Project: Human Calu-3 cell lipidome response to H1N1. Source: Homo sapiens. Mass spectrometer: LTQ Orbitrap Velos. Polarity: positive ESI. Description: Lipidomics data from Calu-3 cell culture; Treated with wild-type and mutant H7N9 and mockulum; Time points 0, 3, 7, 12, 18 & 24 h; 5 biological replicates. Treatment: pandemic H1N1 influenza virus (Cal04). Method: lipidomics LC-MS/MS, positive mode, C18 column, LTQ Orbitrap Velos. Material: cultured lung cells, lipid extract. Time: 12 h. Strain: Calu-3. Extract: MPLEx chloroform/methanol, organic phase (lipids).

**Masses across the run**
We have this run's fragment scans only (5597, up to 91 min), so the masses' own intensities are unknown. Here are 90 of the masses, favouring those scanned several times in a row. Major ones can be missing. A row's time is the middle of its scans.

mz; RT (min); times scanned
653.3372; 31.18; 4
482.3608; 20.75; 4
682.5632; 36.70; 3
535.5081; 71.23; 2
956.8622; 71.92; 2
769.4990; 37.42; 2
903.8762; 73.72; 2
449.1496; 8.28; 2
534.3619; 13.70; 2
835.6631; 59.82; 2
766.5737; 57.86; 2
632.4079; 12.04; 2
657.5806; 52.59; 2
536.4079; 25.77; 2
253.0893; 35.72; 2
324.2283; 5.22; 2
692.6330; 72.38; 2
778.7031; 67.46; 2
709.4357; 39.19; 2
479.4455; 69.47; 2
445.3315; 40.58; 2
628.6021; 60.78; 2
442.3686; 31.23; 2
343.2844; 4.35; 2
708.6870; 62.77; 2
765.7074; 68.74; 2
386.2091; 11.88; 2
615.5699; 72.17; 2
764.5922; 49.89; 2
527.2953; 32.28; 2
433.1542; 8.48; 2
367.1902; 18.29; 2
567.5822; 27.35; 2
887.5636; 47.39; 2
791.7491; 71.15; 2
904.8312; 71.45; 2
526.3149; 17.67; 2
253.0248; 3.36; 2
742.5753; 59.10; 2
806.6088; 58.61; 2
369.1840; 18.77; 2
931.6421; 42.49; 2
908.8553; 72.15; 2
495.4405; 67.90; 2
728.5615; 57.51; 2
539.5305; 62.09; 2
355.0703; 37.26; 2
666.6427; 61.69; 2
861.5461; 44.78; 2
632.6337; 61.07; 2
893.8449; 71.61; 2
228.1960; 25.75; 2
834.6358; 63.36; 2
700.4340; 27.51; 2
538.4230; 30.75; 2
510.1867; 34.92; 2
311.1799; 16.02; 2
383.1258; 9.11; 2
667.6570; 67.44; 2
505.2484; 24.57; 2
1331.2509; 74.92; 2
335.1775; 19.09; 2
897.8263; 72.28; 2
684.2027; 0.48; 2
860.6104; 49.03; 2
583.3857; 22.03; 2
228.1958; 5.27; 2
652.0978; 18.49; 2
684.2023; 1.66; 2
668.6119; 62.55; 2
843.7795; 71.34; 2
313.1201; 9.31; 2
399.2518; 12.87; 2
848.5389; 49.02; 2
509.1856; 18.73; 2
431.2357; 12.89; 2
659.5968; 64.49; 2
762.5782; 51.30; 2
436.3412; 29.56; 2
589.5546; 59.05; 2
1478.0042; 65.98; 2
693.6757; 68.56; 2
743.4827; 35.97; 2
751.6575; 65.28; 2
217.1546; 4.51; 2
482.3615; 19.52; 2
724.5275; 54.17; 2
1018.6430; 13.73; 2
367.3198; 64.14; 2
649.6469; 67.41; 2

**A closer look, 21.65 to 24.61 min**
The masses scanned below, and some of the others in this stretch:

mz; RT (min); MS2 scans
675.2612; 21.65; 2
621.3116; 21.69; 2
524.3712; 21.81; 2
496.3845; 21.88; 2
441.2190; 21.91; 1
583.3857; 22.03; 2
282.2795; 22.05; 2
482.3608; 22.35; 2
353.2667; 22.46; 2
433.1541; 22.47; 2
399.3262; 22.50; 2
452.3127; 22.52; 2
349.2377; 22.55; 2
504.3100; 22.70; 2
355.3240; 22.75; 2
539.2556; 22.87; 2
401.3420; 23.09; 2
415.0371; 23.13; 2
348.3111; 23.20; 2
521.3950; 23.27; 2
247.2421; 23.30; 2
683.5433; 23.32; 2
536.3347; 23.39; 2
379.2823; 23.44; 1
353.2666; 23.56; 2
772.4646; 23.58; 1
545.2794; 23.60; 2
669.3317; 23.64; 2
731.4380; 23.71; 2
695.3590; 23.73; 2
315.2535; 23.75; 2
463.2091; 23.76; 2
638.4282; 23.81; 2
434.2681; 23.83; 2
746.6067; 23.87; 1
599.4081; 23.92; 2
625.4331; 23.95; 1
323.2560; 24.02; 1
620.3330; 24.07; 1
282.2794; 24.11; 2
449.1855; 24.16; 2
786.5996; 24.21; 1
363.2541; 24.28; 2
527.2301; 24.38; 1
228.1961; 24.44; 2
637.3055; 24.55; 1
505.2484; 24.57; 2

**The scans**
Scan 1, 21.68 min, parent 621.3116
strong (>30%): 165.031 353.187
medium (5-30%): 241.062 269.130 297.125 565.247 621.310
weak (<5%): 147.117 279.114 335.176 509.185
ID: Ion formula probably C33H51O7P2+. (p = 0.58).
Structure candidates for C33H50O7P2 [M+H]+, most likely first: CC(C)(C)c1ccc(OP2(=O)OCC3(CO2)COP(=O)(c2ccc(C(C)(C)C)cc2C(C)(C)C)OC3)c(C(C)(C)C)c1 (in silico) 0.14; other 0.86
Annotated peaks: 165.031 C5H10O4P+; 241.062 C11H14O4P+; 269.130 C14H22O3P+; 297.125 C15H22O4P+; 353.187 C19H30O4P+; 565.247 C29H43O7P2+ loss of C4H8; 621.310 C33H51O7P2+ precursor

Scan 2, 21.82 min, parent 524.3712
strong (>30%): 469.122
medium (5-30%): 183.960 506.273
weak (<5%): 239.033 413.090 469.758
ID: Ion formula probably C26H55NO7P+. Much of the strong signal is not assigned to this ion.

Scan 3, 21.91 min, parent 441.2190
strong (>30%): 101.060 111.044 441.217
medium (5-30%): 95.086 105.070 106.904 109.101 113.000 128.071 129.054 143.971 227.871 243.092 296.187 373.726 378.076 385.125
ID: Fragments with one fitting formula: 109.101 C8H13+, 105.070 C8H9+, 95.086 C7H11+. No formula scored well. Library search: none.

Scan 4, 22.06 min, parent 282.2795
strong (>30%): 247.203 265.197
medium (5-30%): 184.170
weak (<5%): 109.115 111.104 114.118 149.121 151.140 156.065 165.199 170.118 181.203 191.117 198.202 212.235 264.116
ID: Ion formula C18H36NO+; adduct and structure open. This scan alone may not settle the call. Much of the strong signal is not assigned to this ion.

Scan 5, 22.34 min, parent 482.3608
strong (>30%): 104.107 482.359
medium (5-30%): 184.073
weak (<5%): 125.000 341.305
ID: Likely the lipid LPC O-16:0 (C24H52NO6P, [M+H]+). (p = 0.83).
Annotated peaks: 104.107 C5H14NO+; 125.000 C2H6O4P+; 184.073 C5H15NO4P+; 482.359 C24H53NO6P+ precursor

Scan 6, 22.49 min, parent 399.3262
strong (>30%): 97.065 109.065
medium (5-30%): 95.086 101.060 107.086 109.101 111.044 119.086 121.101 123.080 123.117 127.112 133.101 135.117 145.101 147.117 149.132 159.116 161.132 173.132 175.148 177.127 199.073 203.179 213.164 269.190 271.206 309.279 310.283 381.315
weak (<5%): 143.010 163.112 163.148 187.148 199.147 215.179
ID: Ion C27H43O2+, likely [M+H]+ of C27H42O2; structure open. (p = 0.86). Likely class: Steroids and steroid derivatives.
Annotated peaks: 95.086 C7H11+; 97.065 C6H9O+; 101.060 C5H9O2+; 107.086 C8H11+; 109.065 C7H9O+; 109.101 C8H13+; 111.044 C6H7O2+; 119.086 C9H11+; 121.101 C9H13+; 123.080 C8H11O+; 123.117 C9H15+; 127.112 C8H15O+; 133.101 C10H13+; 135.117 C10H15+; 145.101 C11H13+; 147.117 C11H15+; 149.132 C11H17+; 159.116 C12H15+; 161.132 C12H17+; 163.112 C11H15O+; 163.148 C12H19+; 173.132 C13H17+; 175.148 C13H19+; 177.127 C12H17O+; 187.148 C14H19+; 199.147 C15H19+; 203.179 C15H23+; 213.164 C16H21+; 215.179 C16H23+; 269.190 C19H25O+; 271.206 C19H27O+; 309.279 C20H37O2+ loss of C7H6; 381.315 C27H41O+ loss of H2O

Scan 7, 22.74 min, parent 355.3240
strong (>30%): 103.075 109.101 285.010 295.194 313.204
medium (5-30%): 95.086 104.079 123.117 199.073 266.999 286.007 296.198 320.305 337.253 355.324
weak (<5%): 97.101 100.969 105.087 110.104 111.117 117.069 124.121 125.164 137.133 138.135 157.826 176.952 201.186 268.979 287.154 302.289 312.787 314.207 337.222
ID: Fragments with one fitting formula: 123.117 C9H15+, 109.101 C8H13+, 95.086 C7H11+. No formula scored well. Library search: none.

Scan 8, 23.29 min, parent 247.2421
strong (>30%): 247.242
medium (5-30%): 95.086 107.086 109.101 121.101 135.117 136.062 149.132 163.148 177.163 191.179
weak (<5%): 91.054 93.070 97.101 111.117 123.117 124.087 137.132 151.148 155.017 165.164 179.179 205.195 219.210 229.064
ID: Ion formula C18H31+; adduct and structure open. (p = 1.00).
Annotated peaks: 93.070 C7H9+; 95.086 C7H11+; 97.101 C7H13+; 107.086 C8H11+; 109.101 C8H13+; 121.101 C9H13+; 123.117 C9H15+; 135.117 C10H15+; 137.132 C10H17+; 149.132 C11H17+ loss of C7H14; 151.148 C11H19+ loss of C7H12; 163.148 C12H19+ loss of C6H12; 165.164 C12H21+ loss of C6H10; 177.163 C13H21+ loss of C5H10; 179.179 C13H23+ loss of C5H8; 191.179 C14H23+ loss of C4H8; 205.195 C15H25+ loss of C3H6; 219.210 C16H27+ loss of C2H4; 247.242 C18H31+ precursor

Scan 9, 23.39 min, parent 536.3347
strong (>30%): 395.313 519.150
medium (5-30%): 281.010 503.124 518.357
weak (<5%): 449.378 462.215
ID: Ion formula probably C26H51NO8P+. (p = 0.73). Likely class: Glycerophospholipids.
Annotated peaks: 395.313 C24H43O4+

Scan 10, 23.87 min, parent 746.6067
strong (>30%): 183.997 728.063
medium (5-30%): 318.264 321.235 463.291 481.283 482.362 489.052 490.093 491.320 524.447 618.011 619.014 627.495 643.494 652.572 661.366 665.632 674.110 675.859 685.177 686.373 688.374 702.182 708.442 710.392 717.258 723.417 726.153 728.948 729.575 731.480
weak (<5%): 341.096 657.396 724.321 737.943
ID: Ion formula probably C42H85NO7P+. This scan alone may not settle the call.

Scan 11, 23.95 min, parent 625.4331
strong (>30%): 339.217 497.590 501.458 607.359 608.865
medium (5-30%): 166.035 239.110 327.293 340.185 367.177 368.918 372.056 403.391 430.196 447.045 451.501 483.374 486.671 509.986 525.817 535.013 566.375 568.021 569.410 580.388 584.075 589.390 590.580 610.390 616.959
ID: Ion formula probably C34H62N2O6P+. This scan alone may not settle the call.

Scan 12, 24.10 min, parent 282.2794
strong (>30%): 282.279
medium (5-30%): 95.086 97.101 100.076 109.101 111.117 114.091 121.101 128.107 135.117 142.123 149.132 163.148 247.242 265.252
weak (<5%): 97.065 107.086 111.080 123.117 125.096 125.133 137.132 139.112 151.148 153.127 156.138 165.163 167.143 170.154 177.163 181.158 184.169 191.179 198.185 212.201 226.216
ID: A weak lead: FA 18:1 amide, C18H35NO, [M+H]+. (p = 0.61).
Annotated peaks: 95.086 C7H11+; 97.065 C6H9O+; 97.101 C7H13+; 100.076 C5H10NO+; 107.086 C8H11+; 109.101 C8H13+; 111.080 C7H11O+; 111.117 C8H15+; 114.091 C6H12NO+; 121.101 C9H13+; 123.117 C9H15+; 125.096 C8H13O+; 125.133 C9H17+; 128.107 C7H14NO+; 135.117 C10H15+; 137.132 C10H17+; 139.112 C9H15O+; 142.123 C8H16NO+; 149.132 C11H17+; 151.148 C11H19+; 153.127 C10H17O+; 156.138 C9H18NO+; 165.163 C12H21+; 167.143 C11H19O+; 170.154 C10H20NO+; 181.158 C12H21O+; 184.169 C11H22NO+ loss of C7H14; 198.185 C12H24NO+ loss of C6H12; 212.201 C13H26NO+ loss of C5H10; 226.216 C14H28NO+ loss of C4H8; 247.242 C18H31+ loss of H2O + NH3; 265.252 C18H33O+ loss of NH3; 282.279 C18H36NO+ precursor

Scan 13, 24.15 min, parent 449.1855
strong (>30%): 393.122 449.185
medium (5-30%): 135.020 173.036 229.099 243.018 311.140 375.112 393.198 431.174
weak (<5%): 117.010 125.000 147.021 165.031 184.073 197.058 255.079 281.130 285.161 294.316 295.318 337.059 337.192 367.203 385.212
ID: Neutral losses: H2O to 431.174, C4H8 to 393.122. Candidate ion formulas, none certain: C20H35O7P2+, score 0.87; C22H35Cl2O5+, score 0.12. If right, neutral C20H34O7P2, [M+H]+. Assuming C20H35O7P2+: peaks explained: 431.174 C20H33O6P2+, 393.198 C18H35O5P2+, 393.122 C16H27O7P2+, 375.112 C16H25O6P2+, 367.203 C20H32O4P+, 311.140 C16H24O4P+, 281.130 C15H22O3P+, 243.018 C6H13O6P2+, 229.099 C11H18O3P+, 173.036 C7H10O3P+, 135.020 C4H8O3P+. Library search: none.

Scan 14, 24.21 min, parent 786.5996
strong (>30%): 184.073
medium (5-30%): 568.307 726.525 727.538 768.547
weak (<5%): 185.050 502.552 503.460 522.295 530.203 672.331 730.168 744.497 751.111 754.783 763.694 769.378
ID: [M+H]+ of PC 36:2, C44H84NO8P (rule-based lipid annotation).
Annotated peaks: 184.073 C5H15NO4P+

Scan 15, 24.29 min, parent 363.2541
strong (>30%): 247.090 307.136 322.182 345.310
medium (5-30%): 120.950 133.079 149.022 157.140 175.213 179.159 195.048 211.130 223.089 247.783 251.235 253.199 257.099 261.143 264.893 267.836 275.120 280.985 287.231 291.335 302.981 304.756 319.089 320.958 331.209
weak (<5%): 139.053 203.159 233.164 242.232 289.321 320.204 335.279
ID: Ion formula probably C22H35O4+. This scan alone may not settle the call.

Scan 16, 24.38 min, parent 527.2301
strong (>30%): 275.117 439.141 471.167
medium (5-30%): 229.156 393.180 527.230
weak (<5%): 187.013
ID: Ion formula probably C24H42NaO7P2+. Another ion of the same compound would help confirm this. (p = 0.64).
Annotated peaks: 229.156 C14H22NaO+; 439.141 C19H30NaO6P2+ loss of C5H12O; 471.167 C20H34NaO7P2+ loss of C4H8; 527.230 C24H42NaO7P2+ precursor

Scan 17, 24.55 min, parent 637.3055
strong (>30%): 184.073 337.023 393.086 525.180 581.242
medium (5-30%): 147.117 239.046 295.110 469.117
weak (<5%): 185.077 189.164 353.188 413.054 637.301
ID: Neutral losses: C4H8 to 581.242. Fragments with one fitting formula: 147.117 C11H15+. No formula scored well. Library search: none.

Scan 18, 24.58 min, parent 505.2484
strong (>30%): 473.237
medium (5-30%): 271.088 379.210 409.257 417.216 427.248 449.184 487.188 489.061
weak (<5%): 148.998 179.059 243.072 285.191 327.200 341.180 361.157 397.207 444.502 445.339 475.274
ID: Ion formula probably C25H37N4O5S+. This scan alone may not settle the call. (p = 0.72).
Structure candidates for C25H36N4O5S [M+H]+, most likely first: CCS(=O)(=O)Nc1ccc2c(c1)C(=O)N(C)CC(OC)C(C)CN(Cc1ccccn1)C(C)CO2 0.25; other 0.75
Annotated peaks: 179.059 C4H11N4O2S+; 271.088 C18H11N2O+; 285.191 C13H25N4O3+; 379.210 C19H29N3O5+•; 409.257 C21H35N3O5+•; 417.216 C18H33N4O5S+ loss of C7H4; 449.184 C21H29N4O5S+ loss of C4H8

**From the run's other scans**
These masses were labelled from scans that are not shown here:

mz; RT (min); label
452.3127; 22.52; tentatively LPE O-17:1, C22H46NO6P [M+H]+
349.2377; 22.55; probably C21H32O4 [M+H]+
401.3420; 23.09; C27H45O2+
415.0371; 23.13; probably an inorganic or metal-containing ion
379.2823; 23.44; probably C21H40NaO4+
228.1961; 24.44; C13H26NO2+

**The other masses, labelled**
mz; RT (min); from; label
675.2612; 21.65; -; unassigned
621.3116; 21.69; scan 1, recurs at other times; tentatively C33H51O7P2+ (perhaps background, or a peak's tail)
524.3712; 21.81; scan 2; tentatively C26H55NO7P+ (the spectrum may be mixed)
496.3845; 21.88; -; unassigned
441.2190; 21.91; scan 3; unassigned
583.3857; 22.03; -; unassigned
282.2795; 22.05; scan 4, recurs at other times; probably C18H36NO+ (the spectrum may be mixed) (perhaps background, or a peak's tail)
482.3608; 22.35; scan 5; likely LPC O-16:0, C24H52NO6P [M+H]+
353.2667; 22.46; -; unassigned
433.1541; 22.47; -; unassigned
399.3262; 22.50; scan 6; probably C27H42O2 [M+H]+
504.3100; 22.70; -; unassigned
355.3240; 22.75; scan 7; unassigned
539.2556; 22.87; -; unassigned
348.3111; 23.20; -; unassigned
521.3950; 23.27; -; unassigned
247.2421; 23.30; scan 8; C18H31+
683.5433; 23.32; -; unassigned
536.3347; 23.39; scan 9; tentatively C26H51NO8P+
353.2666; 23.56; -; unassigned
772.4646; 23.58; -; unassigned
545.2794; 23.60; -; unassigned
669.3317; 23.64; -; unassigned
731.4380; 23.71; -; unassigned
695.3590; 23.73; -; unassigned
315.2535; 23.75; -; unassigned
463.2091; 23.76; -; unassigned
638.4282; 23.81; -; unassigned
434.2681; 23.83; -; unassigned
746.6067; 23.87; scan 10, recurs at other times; tentatively C42H85NO7P+ (perhaps background, or a peak's tail)
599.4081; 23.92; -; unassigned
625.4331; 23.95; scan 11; tentatively C34H62N2O6P+
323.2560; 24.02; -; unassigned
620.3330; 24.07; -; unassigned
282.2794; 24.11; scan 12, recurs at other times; tentatively FA 18:1 amide, C18H35NO [M+H]+, usually a lab contaminant (perhaps background, or a peak's tail)
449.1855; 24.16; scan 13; unassigned
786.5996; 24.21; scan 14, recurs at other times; PC 36:2, C44H84NO8P [M+H]+ (perhaps background, or a peak's tail)
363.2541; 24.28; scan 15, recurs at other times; tentatively C22H35O4+ (perhaps background, or a peak's tail)
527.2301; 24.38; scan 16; tentatively C24H42NaO7P2+
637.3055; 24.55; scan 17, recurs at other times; unassigned (perhaps background, or a peak's tail)
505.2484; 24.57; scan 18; tentatively C25H37N4O5S+